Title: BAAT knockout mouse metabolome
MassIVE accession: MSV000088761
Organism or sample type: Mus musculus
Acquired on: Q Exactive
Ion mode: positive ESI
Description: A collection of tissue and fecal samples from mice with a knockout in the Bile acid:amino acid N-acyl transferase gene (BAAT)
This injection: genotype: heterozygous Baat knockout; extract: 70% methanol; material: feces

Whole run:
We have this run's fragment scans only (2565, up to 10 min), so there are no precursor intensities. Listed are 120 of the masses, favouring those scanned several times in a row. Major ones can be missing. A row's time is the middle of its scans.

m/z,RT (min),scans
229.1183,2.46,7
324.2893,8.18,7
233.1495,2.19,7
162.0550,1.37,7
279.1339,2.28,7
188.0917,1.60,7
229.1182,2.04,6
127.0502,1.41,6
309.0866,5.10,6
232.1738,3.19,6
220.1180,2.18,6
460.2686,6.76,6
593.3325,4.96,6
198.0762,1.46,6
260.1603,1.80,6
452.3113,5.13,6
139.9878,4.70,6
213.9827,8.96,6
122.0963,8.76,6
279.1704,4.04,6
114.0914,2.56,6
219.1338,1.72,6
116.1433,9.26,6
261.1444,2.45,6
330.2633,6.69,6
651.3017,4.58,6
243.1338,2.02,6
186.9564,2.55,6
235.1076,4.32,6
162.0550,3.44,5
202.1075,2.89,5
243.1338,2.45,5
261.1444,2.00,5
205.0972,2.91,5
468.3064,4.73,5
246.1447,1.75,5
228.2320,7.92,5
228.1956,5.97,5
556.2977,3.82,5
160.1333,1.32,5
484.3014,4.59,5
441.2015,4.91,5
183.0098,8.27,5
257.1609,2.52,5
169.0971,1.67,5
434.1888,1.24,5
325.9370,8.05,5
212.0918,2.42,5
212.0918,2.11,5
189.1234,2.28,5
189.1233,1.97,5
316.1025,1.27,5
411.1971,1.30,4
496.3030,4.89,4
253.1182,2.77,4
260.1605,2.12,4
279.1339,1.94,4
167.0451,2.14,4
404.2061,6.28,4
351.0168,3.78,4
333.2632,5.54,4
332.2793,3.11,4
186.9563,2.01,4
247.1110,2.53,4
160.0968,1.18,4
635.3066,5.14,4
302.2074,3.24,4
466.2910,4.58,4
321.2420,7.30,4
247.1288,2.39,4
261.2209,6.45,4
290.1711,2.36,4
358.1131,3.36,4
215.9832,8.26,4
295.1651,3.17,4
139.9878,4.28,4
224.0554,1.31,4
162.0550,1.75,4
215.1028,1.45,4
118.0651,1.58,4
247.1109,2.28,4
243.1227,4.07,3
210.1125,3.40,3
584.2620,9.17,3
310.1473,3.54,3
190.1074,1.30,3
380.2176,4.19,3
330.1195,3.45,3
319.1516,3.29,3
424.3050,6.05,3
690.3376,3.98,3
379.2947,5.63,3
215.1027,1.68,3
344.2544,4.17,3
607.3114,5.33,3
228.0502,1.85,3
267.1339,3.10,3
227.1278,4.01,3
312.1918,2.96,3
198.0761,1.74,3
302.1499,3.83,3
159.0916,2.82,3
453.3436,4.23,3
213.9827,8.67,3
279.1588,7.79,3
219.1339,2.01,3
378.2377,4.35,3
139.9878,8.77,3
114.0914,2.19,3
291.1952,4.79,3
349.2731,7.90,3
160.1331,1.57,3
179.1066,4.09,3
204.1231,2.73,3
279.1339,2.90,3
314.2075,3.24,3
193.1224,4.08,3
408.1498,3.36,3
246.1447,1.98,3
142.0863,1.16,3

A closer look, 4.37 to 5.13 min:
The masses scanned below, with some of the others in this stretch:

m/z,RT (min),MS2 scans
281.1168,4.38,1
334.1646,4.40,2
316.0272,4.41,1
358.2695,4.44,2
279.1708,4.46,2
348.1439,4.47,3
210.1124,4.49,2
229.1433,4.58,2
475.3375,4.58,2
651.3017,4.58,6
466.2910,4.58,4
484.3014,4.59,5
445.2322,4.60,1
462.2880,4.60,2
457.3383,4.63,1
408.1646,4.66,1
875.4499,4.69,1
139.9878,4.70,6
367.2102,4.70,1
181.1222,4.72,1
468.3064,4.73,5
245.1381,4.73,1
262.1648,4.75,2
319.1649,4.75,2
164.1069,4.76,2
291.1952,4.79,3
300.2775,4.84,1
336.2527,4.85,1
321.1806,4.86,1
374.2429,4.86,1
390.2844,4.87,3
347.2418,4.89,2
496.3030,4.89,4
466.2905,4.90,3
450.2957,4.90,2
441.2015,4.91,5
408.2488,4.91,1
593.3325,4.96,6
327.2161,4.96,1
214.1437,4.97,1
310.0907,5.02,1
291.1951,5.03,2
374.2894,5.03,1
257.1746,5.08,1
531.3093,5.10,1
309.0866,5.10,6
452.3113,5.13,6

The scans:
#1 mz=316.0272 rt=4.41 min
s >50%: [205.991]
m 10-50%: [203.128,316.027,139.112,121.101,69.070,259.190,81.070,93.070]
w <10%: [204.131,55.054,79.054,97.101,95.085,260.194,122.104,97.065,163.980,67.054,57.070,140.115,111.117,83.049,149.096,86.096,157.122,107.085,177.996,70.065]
By mass alone: 97.101 C7H13+, 97.065 C6H9O+, 95.085 C7H11+, 93.070 C7H9+, 81.070 C6H9+, 79.054 C6H7+, 69.070 C5H9+, 67.054 C5H7+, 57.070 C4H9+, 55.054 C4H7+. Formula: undetermined. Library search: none.

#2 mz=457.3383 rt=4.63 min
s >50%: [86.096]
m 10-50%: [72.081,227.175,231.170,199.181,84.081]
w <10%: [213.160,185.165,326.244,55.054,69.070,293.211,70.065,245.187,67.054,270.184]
Likely formula C23H44N4O5 ([M+H]+, ion C23H45N4O5+). Confidence 0.98.
Assigned peaks: m/z 55.054 C4H7+ | m/z 69.070 C5H9+ | m/z 72.081 C4H10N+ | m/z 84.081 C5H10N+ | m/z 86.096 C5H12N+ | m/z 185.165 C10H21N2O+ | m/z 199.181 C11H23N2O+ | m/z 213.160 C11H21N2O2+ | m/z 227.175 C12H23N2O2+ | m/z 231.170 C11H23N2O3+ | m/z 326.244 C17H32N3O3+ (C6H13NO2 lost)

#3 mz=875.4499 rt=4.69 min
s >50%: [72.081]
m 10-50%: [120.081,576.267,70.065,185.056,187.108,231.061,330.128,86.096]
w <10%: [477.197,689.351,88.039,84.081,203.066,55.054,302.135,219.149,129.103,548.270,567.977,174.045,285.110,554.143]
Likely formula C41H62N8O13 ([M+H]+, ion C41H63N8O13+). Confidence 0.96. Likely class: Polypeptides.
Assigned peaks: m/z 55.054 C4H7+ | m/z 70.065 C4H8N+ | m/z 72.081 C4H10N+ | m/z 84.081 C5H10N+ | m/z 86.096 C5H12N+ | m/z 88.039 C3H6NO2+ | m/z 120.081 C8H10N+ | m/z 187.108 C8H15N2O3+ | m/z 203.066 C7H11N2O5+ | m/z 219.149 C13H19N2O+ | m/z 231.061 C8H11N2O6+ | m/z 576.267 C27H38N5O9+

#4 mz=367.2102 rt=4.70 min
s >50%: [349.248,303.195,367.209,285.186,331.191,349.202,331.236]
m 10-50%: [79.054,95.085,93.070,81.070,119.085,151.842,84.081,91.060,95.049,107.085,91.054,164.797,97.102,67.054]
Neutral losses: CH2O2 + H2O to 303.195. By mass alone: 119.085 C9H11+, 107.085 C8H11+, 97.102 C7H13+, 95.085 C7H11+, 95.049 C6H7O+, 93.070 C7H9+, 91.054 C7H7+, 84.081 C5H10N+, 81.070 C6H9+, 79.054 C6H7+, 67.054 C5H7+. Possible markers: 91.054 (benzyl or tropylium), 84.081 (lysine or pipecolate immonium). Formula: undetermined. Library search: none.

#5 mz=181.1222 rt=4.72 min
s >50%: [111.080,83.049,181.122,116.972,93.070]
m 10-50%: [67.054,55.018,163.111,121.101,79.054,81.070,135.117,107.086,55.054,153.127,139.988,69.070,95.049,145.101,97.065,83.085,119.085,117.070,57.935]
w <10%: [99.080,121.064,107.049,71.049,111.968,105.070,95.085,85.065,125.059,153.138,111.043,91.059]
Composition C11H17O2+; not identified further. Confidence 1.00.
Assigned peaks: m/z 55.018 C3H3O+ (C8H14O lost) | m/z 55.054 C4H7+ (C7H10O2 lost) | m/z 67.054 C5H7+ (C6H10O2 lost) | m/z 69.070 C5H9+ (C6H8O2 lost) | m/z 71.049 C4H7O+ (C7H10O lost) | m/z 79.054 C6H7+ (C5H10O2 lost) | m/z 81.070 C6H9+ (C5H8O2 lost) | m/z 83.049 C5H7O+ (C6H10O lost) | m/z 83.085 C6H11+ (C5H6O2 lost) | m/z 85.065 C5H9O+ (C6H8O lost) | m/z 93.070 C7H9+ (C4H8O2 lost) | m/z 95.049 C6H7O+ (C5H10O lost) | m/z 95.085 C7H11+ (C4H6O2 lost) | m/z 97.065 C6H9O+ (C5H8O lost) | m/z 99.080 C6H11O+ (C5H6O lost) | m/z 105.070 C8H9+ (C3H8O2 lost) | m/z 107.049 C7H7O+ (C4H10O lost) | m/z 107.086 C8H11+ (C3H6O2 lost) | m/z 111.043 C6H7O2+ (C5H10 lost) | m/z 111.080 C7H11O+ (C4H6O lost) | m/z 117.070 C9H9+ | m/z 119.085 C9H11+ (C2H6O2 lost) | m/z 121.064 C8H9O+ (C3H8O lost) | m/z 121.101 C9H13+ (C2H4O2 lost) | m/z 125.059 C7H9O2+ (C4H8 lost) | m/z 135.117 C10H15+ (CH2O2 lost) | m/z 145.101 C11H13+ (2 H2O lost) | m/z 153.127 C10H17O+ (CO lost) | m/z 163.111 C11H15O+ (H2O lost) | m/z 181.122 C11H17O2+ (precursor)

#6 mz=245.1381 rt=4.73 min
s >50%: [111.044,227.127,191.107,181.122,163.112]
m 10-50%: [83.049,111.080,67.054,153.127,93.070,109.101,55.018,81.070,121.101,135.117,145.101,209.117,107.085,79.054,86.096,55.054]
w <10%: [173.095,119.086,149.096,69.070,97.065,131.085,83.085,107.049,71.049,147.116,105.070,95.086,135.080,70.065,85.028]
Formula only (level 4): C12H20O5, [M+H]+.
Assigned peaks: m/z 55.018 C3H3O+ (C9H18O4 lost) | m/z 55.054 C4H7+ (C8H14O5 lost) | m/z 67.054 C5H7+ (C7H14O5 lost) | m/z 69.070 C5H9+ (C7H12O5 lost) | m/z 71.049 C4H7O+ (C8H14O4 lost) | m/z 79.054 C6H7+ (C6H14O5 lost) | m/z 81.070 C6H9+ (C6H12O5 lost) | m/z 83.049 C5H7O+ (C7H14O4 lost) | m/z 83.085 C6H11+ (C6H10O5 lost) | m/z 85.028 C4H5O2+ (C8H16O3 lost) | m/z 93.070 C7H9+ (C5H12O5 lost) | m/z 95.086 C7H11+ (C5H10O5 lost) | m/z 97.065 C6H9O+ (C6H12O4 lost) | m/z 105.070 C8H9+ | m/z 107.049 C7H7O+ | m/z 107.085 C8H11+ (C4H10O5 lost) | m/z 109.101 C8H13+ (C4H8O5 lost) | m/z 111.044 C6H7O2+ (C6H14O3 lost) | m/z 111.080 C7H11O+ (C5H10O4 lost) | m/z 119.086 C9H11+ | m/z 121.101 C9H13+ (C3H8O5 lost) | m/z 131.085 C10H11+ | m/z 135.080 C9H11O+ | m/z 135.117 C10H15+ (C2H6O5 lost) | m/z 145.101 C11H13+ | m/z 147.116 C11H15+ | m/z 149.096 C10H13O+ | m/z 153.127 C10H17O+ (C2H4O4 lost) | m/z 163.112 C11H15O+ | m/z 173.095 C12H13O+ | m/z 181.122 C11H17O2+ (CH2O2 + H2O lost) | m/z 191.107 C12H15O2+ (3 H2O lost) | m/z 209.117 C12H17O3+ (2 H2O lost) | m/z 227.127 C12H19O4+ (H2O lost)

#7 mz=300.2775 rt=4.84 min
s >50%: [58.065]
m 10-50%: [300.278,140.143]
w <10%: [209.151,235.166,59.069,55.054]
By mass alone: 58.065 C3H8N+. Formula: undetermined. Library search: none.

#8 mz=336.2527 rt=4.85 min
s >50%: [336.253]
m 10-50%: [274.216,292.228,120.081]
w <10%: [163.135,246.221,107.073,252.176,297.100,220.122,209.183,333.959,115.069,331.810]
Composition C20H34NO3+; not identified further. Confidence 0.99.
Assigned peaks: m/z 107.073 C7H9N+• | m/z 120.081 C8H10N+ | m/z 163.135 C11H17N+• | m/z 246.221 C17H28N+ (C3H6O3 lost) | m/z 274.216 C18H28NO+ (C2H6O2 lost) | m/z 292.228 C18H30NO2+ (C2H4O lost) | m/z 336.253 C20H34NO3+ (precursor)

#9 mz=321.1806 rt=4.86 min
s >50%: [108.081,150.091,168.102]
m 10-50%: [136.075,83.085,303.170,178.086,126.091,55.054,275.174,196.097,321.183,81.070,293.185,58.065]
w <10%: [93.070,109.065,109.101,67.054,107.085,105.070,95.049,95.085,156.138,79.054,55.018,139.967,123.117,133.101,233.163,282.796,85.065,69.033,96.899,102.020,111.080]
Likely formula C17H24N2O4 ([M+H]+, ion C17H25N2O4+). Confidence 0.88.
Assigned peaks: m/z 55.018 C3H3O+ | m/z 55.054 C4H7+ | m/z 58.065 C3H8N+ | m/z 67.054 C5H7+ | m/z 69.033 C4H5O+ | m/z 79.054 C6H7+ | m/z 81.070 C6H9+ | m/z 83.085 C6H11+ | m/z 85.065 C5H9O+ | m/z 93.070 C7H9+ | m/z 95.049 C6H7O+ | m/z 95.085 C7H11+ | m/z 105.070 C8H9+ | m/z 107.085 C8H11+ | m/z 108.081 C7H10N+ | m/z 109.065 C7H9O+ | m/z 109.101 C8H13+ | m/z 111.080 C7H11O+ | m/z 123.117 C9H15+ (C8H10N2O4 lost) | m/z 126.091 C7H12NO+ (C10H13NO3 lost) | m/z 133.101 C10H13+ (C7H12N2O4 lost) | m/z 136.075 C8H10NO+ (C9H15NO3 lost) | m/z 150.091 C9H12NO+ (C8H13NO3 lost) | m/z 156.138 C9H18NO+ (C8H7NO3 lost) | m/z 168.102 C9H14NO2+ (C8H11NO2 lost) | m/z 178.086 C10H12NO2+ (C7H13NO2 lost) | m/z 196.097 C10H14NO3+ (C7H11NO lost) | m/z 275.174 C16H23N2O2+ (CH2O2 lost) | m/z 293.185 C16H25N2O3+ (CO lost) | m/z 303.170 C17H23N2O3+ (H2O lost) | m/z 321.183 C17H25N2O4+ (precursor)

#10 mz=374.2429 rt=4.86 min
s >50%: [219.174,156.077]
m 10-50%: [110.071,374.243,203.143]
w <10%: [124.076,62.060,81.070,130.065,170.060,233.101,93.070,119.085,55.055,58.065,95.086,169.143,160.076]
Likely formula C21H31N3O3 ([M+H]+, ion C21H32N3O3+). Confidence 0.94. Likely class: Carboxylic acids and derivatives.
Possible structures for C21H31N3O3 [M+H]+ (probability): CC(C)(C)c1cc(CNC(Cc2cnc[nH]2)C(=O)O)cc(C(C)(C)C)c1O (in silico) (20%) | none of these (80%)
Assigned peaks: m/z 62.060 C2H8NO+ | m/z 81.070 C6H9+ | m/z 110.071 C5H8N3+ | m/z 124.076 C7H10NO+ | m/z 130.065 C9H8N+ | m/z 156.077 C6H10N3O2+ | m/z 170.060 C11H8NO+ | m/z 203.143 C14H19O+ (C7H13N3O2 lost) | m/z 219.174 C15H23O+ (C6H9N3O2 lost) | m/z 374.243 C21H32N3O3+ (precursor)

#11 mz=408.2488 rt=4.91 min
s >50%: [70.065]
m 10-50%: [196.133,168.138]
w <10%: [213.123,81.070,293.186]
Likely formula C21H33N3O5 ([M+H]+, ion C21H34N3O5+). Confidence 0.99.
Possible structures for C21H33N3O5 [M+H]+ (probability): CC(C)CCC(=O)N1CCCC1C(=O)N1CCCC1C(=O)N1CCCC1C(=O)O (in silico) (20%) | none of these (80%)
Assigned peaks: m/z 70.065 C4H8N+ | m/z 81.070 C6H9+ | m/z 168.138 C10H18NO+ | m/z 196.133 C11H18NO2+ | m/z 213.123 C10H17N2O3+ (C11H17NO2 lost)

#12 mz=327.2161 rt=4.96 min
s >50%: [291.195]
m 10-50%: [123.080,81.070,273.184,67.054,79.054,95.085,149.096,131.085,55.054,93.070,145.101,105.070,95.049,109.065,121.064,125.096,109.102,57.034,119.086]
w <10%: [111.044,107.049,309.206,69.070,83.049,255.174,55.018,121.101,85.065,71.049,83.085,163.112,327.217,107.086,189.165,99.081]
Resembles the [M+H-H2O]+ spectrum of FA 18:2;O3 (m/z 311.2217); the precursor differs by +O. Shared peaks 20, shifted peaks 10. That gives C18H31O5+. Treat the relationship as a lead only.
Assigned peaks: m/z 55.054 C4H7+ | m/z 67.054 C5H7+ | m/z 69.070 C5H9+ | m/z 71.049 C4H7O+ | m/z 79.054 C6H7+ | m/z 81.070 C6H9+ | m/z 83.049 C5H7O+ | m/z 83.085 C6H11+ | m/z 85.065 C5H9O+ | m/z 93.070 C7H9+ | m/z 95.049 C6H7O+ | m/z 95.085 C7H11+ | m/z 99.081 C6H11O+ | m/z 105.070 C8H9+ | m/z 107.049 C7H7O+ | m/z 107.086 C8H11+ | m/z 109.065 C7H9O+ | m/z 109.102 C8H13+ | m/z 111.044 C6H7O2+ | m/z 119.086 C9H11+ | m/z 121.064 C8H9O+ | m/z 121.101 C9H13+ | m/z 123.080 C8H11O+ | m/z 125.096 C8H13O+ | m/z 131.085 C10H11+ | m/z 145.101 C11H13+ | m/z 149.096 C10H13O+ (C8H18O4 lost) | m/z 163.112 C11H15O+ (C7H16O4 lost) | m/z 255.174 C18H23O+ | m/z 273.184 C18H25O2+ (3 H2O lost) | m/z 291.195 C18H27O3+ (2 H2O lost) | m/z 309.206 C18H29O4+ (H2O lost) | m/z 327.217 C18H31O5+ (precursor)

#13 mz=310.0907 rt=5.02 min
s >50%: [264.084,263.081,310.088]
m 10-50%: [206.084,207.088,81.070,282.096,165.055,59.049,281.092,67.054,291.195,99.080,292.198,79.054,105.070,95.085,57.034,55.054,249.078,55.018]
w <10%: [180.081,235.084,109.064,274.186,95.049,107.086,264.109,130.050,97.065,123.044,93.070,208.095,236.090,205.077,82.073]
Ion formula probably C17H13N2O4+. What was isolated is the M+1 isotope of that ion.

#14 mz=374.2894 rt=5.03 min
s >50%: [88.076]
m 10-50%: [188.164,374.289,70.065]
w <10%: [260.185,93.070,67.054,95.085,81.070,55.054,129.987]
Ion formula probably C20H40NO5+. Confidence 0.85.
Assigned peaks: m/z 67.054 C5H7+ | m/z 70.065 C4H8N+ | m/z 81.070 C6H9+ | m/z 88.076 C4H10NO+ | m/z 93.070 C7H9+ | m/z 95.085 C7H11+ | m/z 188.164 C10H22NO2+ (C10H18O3 lost) | m/z 260.185 C13H26NO4+ (C7H14O lost) | m/z 374.289 C20H40NO5+ (precursor)

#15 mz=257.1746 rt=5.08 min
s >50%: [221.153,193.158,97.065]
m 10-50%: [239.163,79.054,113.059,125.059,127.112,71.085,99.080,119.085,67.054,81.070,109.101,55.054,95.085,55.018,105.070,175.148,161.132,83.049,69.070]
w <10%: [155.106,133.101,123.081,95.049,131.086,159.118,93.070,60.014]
Composition C14H25O4+; not identified further. Confidence 1.00.
Assigned peaks: m/z 55.018 C3H3O+ | m/z 55.054 C4H7+ | m/z 67.054 C5H7+ (C9H18O4 lost) | m/z 69.070 C5H9+ (C9H16O4 lost) | m/z 71.085 C5H11+ (C9H14O4 lost) | m/z 79.054 C6H7+ (C8H18O4 lost) | m/z 81.070 C6H9+ (C8H16O4 lost) | m/z 83.049 C5H7O+ (C9H18O3 lost) | m/z 93.070 C7H9+ (C7H16O4 lost) | m/z 95.049 C6H7O+ (C8H18O3 lost) | m/z 95.085 C7H11+ (C7H14O4 lost) | m/z 97.065 C6H9O+ (C8H16O3 lost) | m/z 99.080 C6H11O+ (C8H14O3 lost) | m/z 105.070 C8H9+ | m/z 109.101 C8H13+ (C6H12O4 lost) | m/z 113.059 C6H9O2+ (C8H16O2 lost) | m/z 119.085 C9H11+ | m/z 123.081 C8H11O+ (C6H14O3 lost) | m/z 125.059 C7H9O2+ (C7H16O2 lost) | m/z 127.112 C8H15O+ (C6H10O3 lost) | m/z 131.086 C10H11+ | m/z 133.101 C10H13+ | m/z 155.106 C9H15O2+ (C5H10O2 lost) | m/z 161.132 C12H17+ | m/z 175.148 C13H19+ | m/z 193.158 C13H21O+ (CH2O2 + H2O lost) | m/z 221.153 C14H21O2+ (2 H2O lost)

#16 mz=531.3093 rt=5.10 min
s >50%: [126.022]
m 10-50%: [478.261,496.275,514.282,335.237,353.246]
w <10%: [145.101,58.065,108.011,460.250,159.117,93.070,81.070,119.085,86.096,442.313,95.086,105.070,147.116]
Likely formula C26H43NO7S ([M+NH4]+, ion C26H47N2O7S+). Confidence 0.94. Likely class: Steroids and steroid derivatives.
Possible structures for C26H43NO7S [M+NH4]+ (probability): CC(CCC(=O)NCCS(=O)(=O)O)C1CCC2C3C(=O)C(O)C4CC(O)CCC4(C)C3CCC12C (in silico) (14%) | 7-oxo-taurodeoxycholate, CC(CCC(=O)NCCS(=O)(=O)O)C1CCC2C3C(=O)CC4CC(O)CCC4(C)C3CC(O)C12C (14%) | none of these (72%)
Assigned peaks: m/z 58.065 C3H8N+ | m/z 81.070 C6H9+ | m/z 86.096 C5H12N+ | m/z 93.070 C7H9+ | m/z 108.011 C2H6NO2S+ | m/z 119.085 C9H11+ | m/z 126.022 C2H8NO3S+ | m/z 145.101 C11H13+ | m/z 159.117 C12H15+ | m/z 460.250 C26H38NO4S+ | m/z 478.261 C26H40NO5S+ (2 H2O + NH3 lost) | m/z 514.282 C26H44NO7S+ (NH3 lost)

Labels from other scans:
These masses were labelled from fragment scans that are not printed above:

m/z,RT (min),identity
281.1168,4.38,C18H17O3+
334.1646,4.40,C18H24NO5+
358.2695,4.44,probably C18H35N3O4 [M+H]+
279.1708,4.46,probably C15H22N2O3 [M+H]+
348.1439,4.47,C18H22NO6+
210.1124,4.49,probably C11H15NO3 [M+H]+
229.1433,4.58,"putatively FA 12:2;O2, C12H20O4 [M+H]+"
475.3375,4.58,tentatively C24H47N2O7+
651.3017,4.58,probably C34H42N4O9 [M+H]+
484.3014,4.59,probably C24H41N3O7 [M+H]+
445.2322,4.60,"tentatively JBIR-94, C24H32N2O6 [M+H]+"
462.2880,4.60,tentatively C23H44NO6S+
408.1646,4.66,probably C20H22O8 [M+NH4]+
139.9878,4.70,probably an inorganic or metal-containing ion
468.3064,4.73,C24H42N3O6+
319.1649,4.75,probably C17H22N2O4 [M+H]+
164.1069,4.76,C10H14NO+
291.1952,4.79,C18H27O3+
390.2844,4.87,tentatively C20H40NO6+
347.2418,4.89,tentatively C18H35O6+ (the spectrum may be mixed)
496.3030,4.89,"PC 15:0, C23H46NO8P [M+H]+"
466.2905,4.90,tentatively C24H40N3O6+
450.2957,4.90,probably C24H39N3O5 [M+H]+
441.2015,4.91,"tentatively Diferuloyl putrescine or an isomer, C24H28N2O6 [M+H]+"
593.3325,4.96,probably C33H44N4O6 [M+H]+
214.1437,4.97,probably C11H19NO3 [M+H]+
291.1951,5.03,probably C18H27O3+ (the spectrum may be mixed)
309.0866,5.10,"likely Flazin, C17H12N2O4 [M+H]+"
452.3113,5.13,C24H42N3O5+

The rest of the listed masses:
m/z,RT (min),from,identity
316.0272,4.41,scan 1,not assigned
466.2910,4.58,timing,probably [M+H-H2O]+ of the molecule that gives 484.3014 (C24H41N3O7)
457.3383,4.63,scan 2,probably C23H44N4O5 [M+H]+
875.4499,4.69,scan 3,probably C41H62N8O13 [M+H]+
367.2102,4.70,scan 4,not assigned
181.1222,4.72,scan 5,C11H17O2+
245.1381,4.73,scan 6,probably C12H20O5 [M+H]+
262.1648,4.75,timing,probably [M+NH4]+ of the molecule that gives 245.1381 (C12H20O5)
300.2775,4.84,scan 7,not assigned
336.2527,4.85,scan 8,C20H34NO3+
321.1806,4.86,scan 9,probably C17H24N2O4 [M+H]+
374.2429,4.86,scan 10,probably C21H31N3O3 [M+H]+
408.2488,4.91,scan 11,probably C21H33N3O5 [M+H]+
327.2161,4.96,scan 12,C18H31O5+
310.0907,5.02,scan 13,perhaps an isotope peak of C17H13N2O4+
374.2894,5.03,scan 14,tentatively C20H40NO5+
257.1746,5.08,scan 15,C14H25O4+
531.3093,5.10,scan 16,probably C26H43NO7S [M+NH4]+

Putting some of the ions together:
- At 4.59 min, 2 masses probably come from one molecule, C24H41N3O7: 484.3014 [M+H]+ and 466.2910 [M+H-H2O]+.
- At 4.73 min, 2 masses probably come from one molecule, C12H20O5: 245.1381 [M+H]+ and 262.1648 [M+NH4]+.